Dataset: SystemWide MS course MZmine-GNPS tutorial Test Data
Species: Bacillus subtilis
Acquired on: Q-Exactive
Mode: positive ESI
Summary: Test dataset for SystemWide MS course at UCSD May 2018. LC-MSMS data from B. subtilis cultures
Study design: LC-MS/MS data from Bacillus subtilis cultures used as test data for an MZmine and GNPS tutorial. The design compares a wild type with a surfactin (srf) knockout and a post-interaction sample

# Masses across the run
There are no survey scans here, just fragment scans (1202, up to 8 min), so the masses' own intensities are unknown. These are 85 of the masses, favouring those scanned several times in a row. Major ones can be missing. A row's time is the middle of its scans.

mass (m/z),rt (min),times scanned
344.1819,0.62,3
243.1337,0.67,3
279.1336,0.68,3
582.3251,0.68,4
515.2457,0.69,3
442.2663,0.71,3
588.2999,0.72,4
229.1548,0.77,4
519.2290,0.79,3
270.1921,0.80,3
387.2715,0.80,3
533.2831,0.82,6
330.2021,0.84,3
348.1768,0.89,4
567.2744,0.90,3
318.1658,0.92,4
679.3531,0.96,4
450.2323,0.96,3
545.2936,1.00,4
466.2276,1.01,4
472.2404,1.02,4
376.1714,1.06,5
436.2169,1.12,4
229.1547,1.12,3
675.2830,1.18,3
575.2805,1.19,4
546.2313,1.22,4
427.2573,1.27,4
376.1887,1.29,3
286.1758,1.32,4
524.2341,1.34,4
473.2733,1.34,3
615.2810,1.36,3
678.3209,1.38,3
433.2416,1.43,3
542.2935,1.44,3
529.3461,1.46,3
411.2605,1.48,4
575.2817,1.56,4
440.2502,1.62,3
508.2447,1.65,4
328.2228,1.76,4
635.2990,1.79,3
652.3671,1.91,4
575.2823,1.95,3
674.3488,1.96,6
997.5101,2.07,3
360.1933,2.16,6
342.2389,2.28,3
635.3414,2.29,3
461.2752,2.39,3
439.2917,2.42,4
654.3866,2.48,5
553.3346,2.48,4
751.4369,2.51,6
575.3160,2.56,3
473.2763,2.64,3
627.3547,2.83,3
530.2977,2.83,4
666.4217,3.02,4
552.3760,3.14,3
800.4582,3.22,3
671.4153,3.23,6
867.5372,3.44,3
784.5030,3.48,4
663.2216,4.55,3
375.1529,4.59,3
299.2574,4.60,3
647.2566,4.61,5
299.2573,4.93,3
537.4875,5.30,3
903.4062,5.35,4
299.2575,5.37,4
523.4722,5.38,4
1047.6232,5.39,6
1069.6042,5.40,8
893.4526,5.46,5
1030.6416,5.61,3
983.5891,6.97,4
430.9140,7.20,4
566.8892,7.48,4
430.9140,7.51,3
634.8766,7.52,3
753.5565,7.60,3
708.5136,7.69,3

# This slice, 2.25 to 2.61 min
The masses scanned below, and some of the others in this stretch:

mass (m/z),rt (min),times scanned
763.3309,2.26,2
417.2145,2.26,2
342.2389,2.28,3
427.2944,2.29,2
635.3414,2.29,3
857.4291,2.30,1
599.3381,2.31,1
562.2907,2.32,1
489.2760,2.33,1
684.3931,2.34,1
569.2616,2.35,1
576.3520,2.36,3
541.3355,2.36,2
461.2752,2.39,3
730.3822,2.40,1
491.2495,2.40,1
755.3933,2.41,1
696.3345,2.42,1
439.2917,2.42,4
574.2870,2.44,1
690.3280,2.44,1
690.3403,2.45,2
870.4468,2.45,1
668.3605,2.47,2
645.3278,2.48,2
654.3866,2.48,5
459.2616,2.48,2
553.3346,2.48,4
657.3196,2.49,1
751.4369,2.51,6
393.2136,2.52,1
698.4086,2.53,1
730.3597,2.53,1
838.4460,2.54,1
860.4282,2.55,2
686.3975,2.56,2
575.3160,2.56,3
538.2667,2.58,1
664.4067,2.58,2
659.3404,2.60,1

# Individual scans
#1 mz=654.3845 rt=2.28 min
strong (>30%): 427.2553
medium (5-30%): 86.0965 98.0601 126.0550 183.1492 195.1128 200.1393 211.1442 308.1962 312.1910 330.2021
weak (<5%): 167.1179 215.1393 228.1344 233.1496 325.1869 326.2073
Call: Tentatively CCC(C)C(NC(=O)C(N)CC(N)=O)C(=O)N1CCCC1C(=O)N1CCCC1C(=O)NC(CC(C)C)C(=O)NC(C(=O)O)C(C)O or a related isomer (C30H51N7O9, [M+H]+).
Annotated peaks:
  86.0965 C5H12N+
  98.0601 C5H8NO+
  126.0550 C6H8NO2+
  183.1492 C10H19N2O+
  195.1128 C10H15N2O2+
  200.1393 C9H18N3O2+
  211.1442 C11H19N2O2+
  215.1393 C10H19N2O3+
  228.1344 C10H18N3O3+
  233.1496 C10H21N2O4+
  308.1962 C16H26N3O3+
  312.1910 C15H26N3O4+
  330.2021 C15H28N3O5+
  427.2553 C20H35N4O6+

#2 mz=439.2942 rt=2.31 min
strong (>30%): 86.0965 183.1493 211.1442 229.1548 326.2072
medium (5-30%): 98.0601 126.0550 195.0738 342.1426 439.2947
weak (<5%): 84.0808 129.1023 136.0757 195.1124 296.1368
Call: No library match. No formula scored well. Small ions: 126.0550 C6H8NO2+, 98.0601 C5H8NO+, 86.0965 C5H12N+. Possible markers: 86.0965 (leucine or isoleucine immonium).

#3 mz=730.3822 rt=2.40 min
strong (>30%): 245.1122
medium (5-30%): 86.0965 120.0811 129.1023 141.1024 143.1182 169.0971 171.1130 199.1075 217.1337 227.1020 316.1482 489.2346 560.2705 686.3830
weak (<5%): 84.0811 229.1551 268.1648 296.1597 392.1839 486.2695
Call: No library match. No formula scored well. Small ions: 171.1130 C8H15N2O2+, 169.0971 C8H13N2O2+, 143.1182 C7H15N2O+, 141.1024 C7H13N2O+, 129.1023 C6H13N2O+, 120.0811 C8H10N+, 86.0965 C5H12N+.

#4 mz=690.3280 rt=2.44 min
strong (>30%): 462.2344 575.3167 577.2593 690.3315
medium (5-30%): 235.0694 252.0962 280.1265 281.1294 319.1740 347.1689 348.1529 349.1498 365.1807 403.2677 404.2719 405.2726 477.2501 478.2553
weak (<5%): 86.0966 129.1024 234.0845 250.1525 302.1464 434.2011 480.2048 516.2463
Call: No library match. No formula scored well. Small ions: 129.1024 C6H13N2O+, 86.0966 C5H12N+.

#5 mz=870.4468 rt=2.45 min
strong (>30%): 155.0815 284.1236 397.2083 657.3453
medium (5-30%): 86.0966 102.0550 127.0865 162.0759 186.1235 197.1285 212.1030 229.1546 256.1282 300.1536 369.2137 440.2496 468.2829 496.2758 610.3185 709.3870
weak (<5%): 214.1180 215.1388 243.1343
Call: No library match. No formula scored well. Small ions: 155.0815 C7H11N2O2+, 127.0865 C6H11N2O+, 102.0550 C4H8NO2+, 86.0966 C5H12N+.

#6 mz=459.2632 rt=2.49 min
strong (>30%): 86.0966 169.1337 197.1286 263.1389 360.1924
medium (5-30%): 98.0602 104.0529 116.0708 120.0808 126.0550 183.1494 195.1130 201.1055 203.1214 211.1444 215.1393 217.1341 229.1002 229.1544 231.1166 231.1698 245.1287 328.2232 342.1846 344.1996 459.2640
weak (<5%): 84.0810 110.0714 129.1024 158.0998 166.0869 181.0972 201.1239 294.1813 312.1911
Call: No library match. Tentative formulas, best first: C21H39N4O5S+, score 0.35. Small ions: 169.1337 C9H17N2O+, 126.0550 C6H8NO2+, 120.0808 C8H10N+, 116.0708 C5H10NO2+, 98.0602 C5H8NO+, 86.0966 C5H12N+. Possible markers: 86.0966 (leucine or isoleucine immonium).

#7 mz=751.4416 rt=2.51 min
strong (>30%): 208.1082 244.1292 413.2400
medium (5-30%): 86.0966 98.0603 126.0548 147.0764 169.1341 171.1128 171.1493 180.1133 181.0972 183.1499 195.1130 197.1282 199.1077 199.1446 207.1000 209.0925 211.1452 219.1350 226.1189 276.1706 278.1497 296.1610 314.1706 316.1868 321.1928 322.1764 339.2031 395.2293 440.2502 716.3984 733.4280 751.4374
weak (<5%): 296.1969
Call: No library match. No formula scored well. Small ions: 171.1493 C9H19N2O+, 171.1128 C8H15N2O2+, 169.1341 C9H17N2O+, 147.0764 C5H11N2O3+, 126.0548 C6H8NO2+, 98.0603 C5H8NO+, 86.0966 C5H12N+. Possible markers: 86.0966 (leucine or isoleucine immonium).

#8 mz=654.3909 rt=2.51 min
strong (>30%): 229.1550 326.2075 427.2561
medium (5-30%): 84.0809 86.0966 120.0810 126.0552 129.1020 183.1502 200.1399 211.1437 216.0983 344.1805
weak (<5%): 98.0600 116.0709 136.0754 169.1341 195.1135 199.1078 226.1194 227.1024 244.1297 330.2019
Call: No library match. No formula scored well. Small ions: 129.1020 C6H13N2O+, 126.0552 C6H8NO2+, 120.0810 C8H10N+, 86.0966 C5H12N+, 84.0809 C5H10N+.

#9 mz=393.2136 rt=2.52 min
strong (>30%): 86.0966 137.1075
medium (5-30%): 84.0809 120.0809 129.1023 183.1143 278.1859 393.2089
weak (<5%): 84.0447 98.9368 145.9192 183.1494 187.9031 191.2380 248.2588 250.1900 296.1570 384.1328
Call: Ion C19H29N4O5+, likely [M+H]+ of C19H28N4O5; structure open. A better scan would help confirm this.
Annotated peaks:
  84.0447 C4H6NO+
  84.0809 C5H10N+
  86.0966 C5H12N+
  120.0809 C8H10N+
  129.1023 C6H13N2O+
  137.1075 C8H13N2+
  183.1494 C10H19N2O+
  278.1859 C15H24N3O2+
  393.2089 C19H29N4O5+ precursor
Candidates for C19H28N4O5 [M+H]+, with the chance of each:
  CC(C)CC(NC(=O)CNC(=O)CN)C(=O)NC(Cc1ccccc1)C(=O)O (in silico): 14%
  something else: 86%

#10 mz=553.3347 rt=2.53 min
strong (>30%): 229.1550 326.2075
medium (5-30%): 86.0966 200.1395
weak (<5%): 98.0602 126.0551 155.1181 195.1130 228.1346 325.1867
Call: Tentatively CCC(C)C(NC(=O)C(N)CC(N)=O)C(=O)N1CCCC1C(=O)N1CCCC1C(=O)NC(CC(C)C)C(=O)O or a related isomer (C26H44N6O7, [M+H]+).
Annotated peaks:
  86.0966 C5H12N+
  126.0551 C6H8NO2+
  200.1395 C9H18N3O2+
  228.1346 C10H18N3O3+
  229.1550 C11H21N2O3+
  326.2075 C16H28N3O4+

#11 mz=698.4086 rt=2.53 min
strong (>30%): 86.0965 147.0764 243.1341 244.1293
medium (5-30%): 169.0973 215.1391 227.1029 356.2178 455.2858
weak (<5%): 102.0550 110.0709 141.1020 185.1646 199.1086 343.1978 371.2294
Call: Ion C32H56N7O10+, likely [M+H]+ of C32H55N7O10; structure open.
Annotated peaks:
  86.0965 C5H12N+
  102.0550 C4H8NO2+
  147.0764 C5H11N2O3+
  169.0973 C8H13N2O2+
  185.1646 C10H21N2O+
  215.1391 C10H19N2O3+
  227.1029 C10H15N2O4+
  243.1341 C11H19N2O4+
  244.1293 C10H18N3O4+
  356.2178 C17H30N3O5+
  371.2294 C17H31N4O5+

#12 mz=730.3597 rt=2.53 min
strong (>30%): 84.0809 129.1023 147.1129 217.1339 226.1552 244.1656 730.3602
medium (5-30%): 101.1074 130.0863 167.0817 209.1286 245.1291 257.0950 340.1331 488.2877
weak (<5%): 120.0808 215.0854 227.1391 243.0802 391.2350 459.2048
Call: Ion C35H52N7O8S+, likely [M+H]+ of C35H51N7O8S; structure open. Likely class: Carboxylic acids and derivatives.
Annotated peaks:
  84.0809 C5H10N+
  101.1074 C5H13N2+
  129.1023 C6H13N2O+
  130.0863 C6H12NO2+
  147.1129 C6H15N2O2+
  167.0817 C8H11N2O2+
  209.1286 C11H17N2O2+
  217.1339 C13H17N2O+
  226.1552 C11H20N3O2+
  244.1656 C11H22N3O3+
  245.1291 C14H17N2O2+
  257.0950 C11H17N2O3S+
  730.3602 C35H52N7O8S+ precursor

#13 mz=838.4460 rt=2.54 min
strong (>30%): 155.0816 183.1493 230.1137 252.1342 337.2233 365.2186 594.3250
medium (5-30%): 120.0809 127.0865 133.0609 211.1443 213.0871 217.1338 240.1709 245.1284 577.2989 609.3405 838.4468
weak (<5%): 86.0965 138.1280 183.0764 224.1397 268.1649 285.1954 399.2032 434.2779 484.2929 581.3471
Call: Ion C41H60N9O10+, likely [M+H]+ of C41H59N9O10; structure open. Likely class: Peptidomimetics.
Annotated peaks:
  86.0965 C5H12N+
  120.0809 C8H10N+
  127.0865 C6H11N2O+
  133.0609 C4H9N2O3+
  155.0816 C7H11N2O2+
  183.1493 C10H19N2O+
  211.1443 C11H19N2O2+
  213.0871 C9H13N2O4+
  217.1338 C13H17N2O+
  230.1137 C9H16N3O4+
  240.1709 C12H22N3O2+
  245.1284 C14H17N2O2+
  252.1342 C12H18N3O3+
  594.3250 C27H44N7O8+
  838.4468 C41H60N9O10+ precursor
Candidates for C41H59N9O10 [M+H]+, with the chance of each:
  CCC(C)C(NC(=O)C1CCCN1C(=O)CNC(=O)C1CCCN1C(=O)C(Cc1ccccc1)NC(=O)C1CCCN1)C(=O)N1CCCC1C(=O)NC(CC(N)=O)C(=O)O: 45%
  CC(C)CC(NC(=O)C1CCCN1C(=O)CNC(=O)C1CCCN1C(=O)C(Cc1ccccc1)NC(=O)C1CCCN1)C(=O)N1CCCC1C(=O)NC(CC(N)=O)C(=O)O (in silico): 4%
  something else: 51%

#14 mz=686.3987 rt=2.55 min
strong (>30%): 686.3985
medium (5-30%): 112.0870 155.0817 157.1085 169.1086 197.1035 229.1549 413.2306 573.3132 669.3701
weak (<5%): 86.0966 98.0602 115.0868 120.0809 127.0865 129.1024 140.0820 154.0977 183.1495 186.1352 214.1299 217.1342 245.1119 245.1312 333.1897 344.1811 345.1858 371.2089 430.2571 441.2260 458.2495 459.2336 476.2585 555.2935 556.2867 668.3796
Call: Tentatively CCC(C)C(NC(=O)C1CCCN1C(=O)C(Cc1ccccc1)NC(=O)C1CCCN1C(=O)CNC(=O)C(N)CCCNC(=N)N)C(=O)O or a related isomer (C33H51N9O7, [M+H]+). Likely class: Polypeptides.
Annotated peaks:
  86.0966 C5H12N+
  98.0602 C5H8NO+
  112.0870 C5H10N3+
  115.0868 C5H11N2O+
  120.0809 C8H10N+
  127.0865 C6H11N2O+
  129.1024 C6H13N2O+
  140.0820 C6H10N3O+
  154.0977 C7H12N3O+
  155.0817 C7H11N2O2+
  157.1085 C6H13N4O+
  169.1086 C7H13N4O+
  183.1495 C10H19N2O+
  186.1352 C7H16N5O+
  197.1035 C8H13N4O2+
  214.1299 C8H16N5O2+
  217.1342 C13H17N2O+
  229.1549 C11H21N2O3+
  344.1811 C15H26N3O6+
  345.1858 C24H25O2+
  371.2089 C20H27N4O3+
  413.2306 C21H29N6O3+
  430.2571 C21H32N7O3+
  458.2495 C22H32N7O4+
  476.2585 C17H34N9O7+
  555.2935 C28H39N6O6+
  556.2867 C27H38N7O6+
  573.3132 C27H41N8O6+
  669.3701 C33H49N8O7+ (loss of NH3)
  686.3985 C33H52N9O7+ precursor

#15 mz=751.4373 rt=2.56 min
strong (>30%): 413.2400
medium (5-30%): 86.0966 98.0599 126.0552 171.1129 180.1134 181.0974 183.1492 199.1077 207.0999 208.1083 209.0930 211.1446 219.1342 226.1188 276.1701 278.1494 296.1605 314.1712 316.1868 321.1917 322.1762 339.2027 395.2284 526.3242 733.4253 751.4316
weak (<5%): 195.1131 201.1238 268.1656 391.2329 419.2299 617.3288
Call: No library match. No formula scored well. Neutral losses: H2O to 733.4253. Small ions: 171.1129 C8H15N2O2+, 126.0552 C6H8NO2+, 98.0599 C5H8NO+, 86.0966 C5H12N+. Possible markers: 86.0966 (leucine or isoleucine immonium).

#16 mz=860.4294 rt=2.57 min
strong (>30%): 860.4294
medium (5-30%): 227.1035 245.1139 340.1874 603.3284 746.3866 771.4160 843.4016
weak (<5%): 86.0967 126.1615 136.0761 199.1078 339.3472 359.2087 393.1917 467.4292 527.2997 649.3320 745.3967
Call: Elutes with scan 13, and the two masses fit one molecule, C41H59N9O10, as [M+H]+ there and [M+Na]+ here. The ion is then C41H59N9NaO10+.
Annotated peaks:
  86.0967 C5H12N+
  136.0761 C8H10NO+
  199.1078 C9H15N2O3+
  339.3472 C20H43N4+
  771.4160 C39H56N8NaO7+ (loss of C2H3NO3)
  843.4016 C41H56N8NaO10+ (loss of NH3)
  860.4294 C41H59N9NaO10+ precursor
Candidates for C41H59N9O10 [M+Na]+, with the chance of each:
  CCC(C)C(NC(=O)C1CCCN1C(=O)CNC(=O)C1CCCN1C(=O)C(Cc1ccccc1)NC(=O)C1CCCN1)C(=O)N1CCCC1C(=O)NC(CC(N)=O)C(=O)O: 18%
  CC(C)CC(NC(=O)C1CCCN1C(=O)CNC(=O)C1CCCN1C(=O)C(Cc1ccccc1)NC(=O)C1CCCN1)C(=O)N1CCCC1C(=O)NC(CC(N)=O)C(=O)O (in silico): 7%
  something else: 75%

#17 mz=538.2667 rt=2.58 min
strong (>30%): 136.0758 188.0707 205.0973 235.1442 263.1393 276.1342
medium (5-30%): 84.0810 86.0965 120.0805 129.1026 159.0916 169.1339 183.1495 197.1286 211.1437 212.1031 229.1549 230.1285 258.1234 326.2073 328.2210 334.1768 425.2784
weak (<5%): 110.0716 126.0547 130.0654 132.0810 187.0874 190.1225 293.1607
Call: Ion C28H36N5O6+, likely [M+H]+ of C28H35N5O6; structure open.
Annotated peaks:
  84.0810 C5H10N+
  86.0965 C5H12N+
  120.0805 C8H10N+
  129.1026 C6H13N2O+
  132.0810 C9H10N+
  136.0758 C8H10NO+
  159.0916 C10H11N2+
  169.1339 C9H17N2O+
  183.1495 C10H19N2O+
  188.0707 C11H10NO2+
  197.1286 C10H17N2O2+
  205.0973 C11H13N2O2+
  211.1437 C11H19N2O2+
  212.1031 C9H14N3O3+
  229.1549 C11H21N2O3+
  230.1285 C13H16N3O+
  235.1442 C13H19N2O2+
  258.1234 C14H16N3O2+
  263.1393 C14H19N2O3+
  276.1342 C14H18N3O3+
  326.2073 C16H28N3O4+
  334.1768 C17H24N3O4+
Candidates for C28H35N5O6 [M+H]+, with the chance of each:
  CC(NC(=O)C(NC(=O)C(N)Cc1ccc(O)cc1)C(C)C)C(=O)NC(Cc1c[nH]c2ccccc12)C(=O)O (in silico): 23%
  something else: 77%

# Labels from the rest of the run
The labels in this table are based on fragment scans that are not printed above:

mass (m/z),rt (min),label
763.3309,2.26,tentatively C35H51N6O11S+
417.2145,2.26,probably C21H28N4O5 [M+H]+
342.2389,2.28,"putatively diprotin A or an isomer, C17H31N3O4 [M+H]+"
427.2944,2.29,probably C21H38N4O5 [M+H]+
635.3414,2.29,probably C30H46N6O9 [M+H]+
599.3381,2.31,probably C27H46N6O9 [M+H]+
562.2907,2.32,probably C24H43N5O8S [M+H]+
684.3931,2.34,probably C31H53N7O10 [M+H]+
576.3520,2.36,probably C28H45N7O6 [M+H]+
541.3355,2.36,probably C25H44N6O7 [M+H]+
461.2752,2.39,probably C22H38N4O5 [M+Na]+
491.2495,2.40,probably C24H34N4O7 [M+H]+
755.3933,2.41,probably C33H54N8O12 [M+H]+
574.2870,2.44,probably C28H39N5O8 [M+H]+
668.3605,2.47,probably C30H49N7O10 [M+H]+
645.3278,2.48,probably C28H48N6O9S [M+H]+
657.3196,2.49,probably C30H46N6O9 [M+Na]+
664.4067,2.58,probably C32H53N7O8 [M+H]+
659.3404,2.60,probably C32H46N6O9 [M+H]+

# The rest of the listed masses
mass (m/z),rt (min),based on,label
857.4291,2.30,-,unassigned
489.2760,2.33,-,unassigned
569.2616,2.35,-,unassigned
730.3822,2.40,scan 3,unassigned
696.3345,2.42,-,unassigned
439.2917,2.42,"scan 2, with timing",probably [M+H]+ of the molecule that gives 461.2752 (C22H38N4O5)
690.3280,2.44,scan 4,unassigned
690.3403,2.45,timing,probably [M+Na]+ of the molecule that gives 668.3605 (C30H49N7O10)
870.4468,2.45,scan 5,unassigned
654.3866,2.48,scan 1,"tentatively CCC(C)C(NC(=O)C(N)CC(N)=O)C(=O)N1CCCC1C(=O)N1CCCC1C(=O)NC(CC(C)C)C(=O)NC(C(=O)O)C(C)O or an isomer, C30H51N7O9 [M+H]+"
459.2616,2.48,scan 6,unassigned
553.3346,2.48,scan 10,"tentatively CCC(C)C(NC(=O)C(N)CC(N)=O)C(=O)N1CCCC1C(=O)N1CCCC1C(=O)NC(CC(C)C)C(=O)O or an isomer, C26H44N6O7 [M+H]+"
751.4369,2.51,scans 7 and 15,unassigned
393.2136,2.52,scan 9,probably C19H28N4O5 [M+H]+
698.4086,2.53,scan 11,probably C32H55N7O10 [M+H]+
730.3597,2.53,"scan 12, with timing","probably C35H51N7O8S [M+H]+, though it may just be [M+2Na-H]+ of the molecule that gives 686.3975 (C33H51N9O7)"
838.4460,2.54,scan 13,probably C41H59N9O10 [M+H]+
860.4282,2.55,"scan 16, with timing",probably [M+Na]+ of the molecule that gives 838.4460 (C41H59N9O10)
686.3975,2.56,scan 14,"tentatively CCC(C)C(NC(=O)C1CCCN1C(=O)C(Cc1ccccc1)NC(=O)C1CCCN1C(=O)CNC(=O)C(N)CCCNC(=N)N)C(=O)O or an isomer, C33H51N9O7 [M+H]+"
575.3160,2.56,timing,probably [M+Na]+ of the molecule that gives 553.3346 (C26H44N6O7)
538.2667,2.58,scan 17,probably C28H35N5O6 [M+H]+

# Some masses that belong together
- At 2.39 min, 2 masses probably come from one molecule, C22H38N4O5: 461.2752 [M+Na]+ and 439.2917 [M+H]+.
- At 2.47 min, 2 masses probably come from one molecule, C30H49N7O10: 668.3605 [M+H]+ and 690.3403 [M+Na]+.
- At 2.48 min, 2 masses probably come from one molecule, tentatively CCC(C)C(NC(=O)C(N)CC(N)=O)C(=O)N1CCCC1C(=O)N1CCCC1C(=O)NC(CC(C)C)C(=O)O or an isomer (C26H44N6O7): 553.3346 [M+H]+ and 575.3160 [M+Na]+.
- At 2.54 min, 2 masses probably come from one molecule, C41H59N9O10: 838.4460 [M+H]+ and 860.4282 [M+Na]+.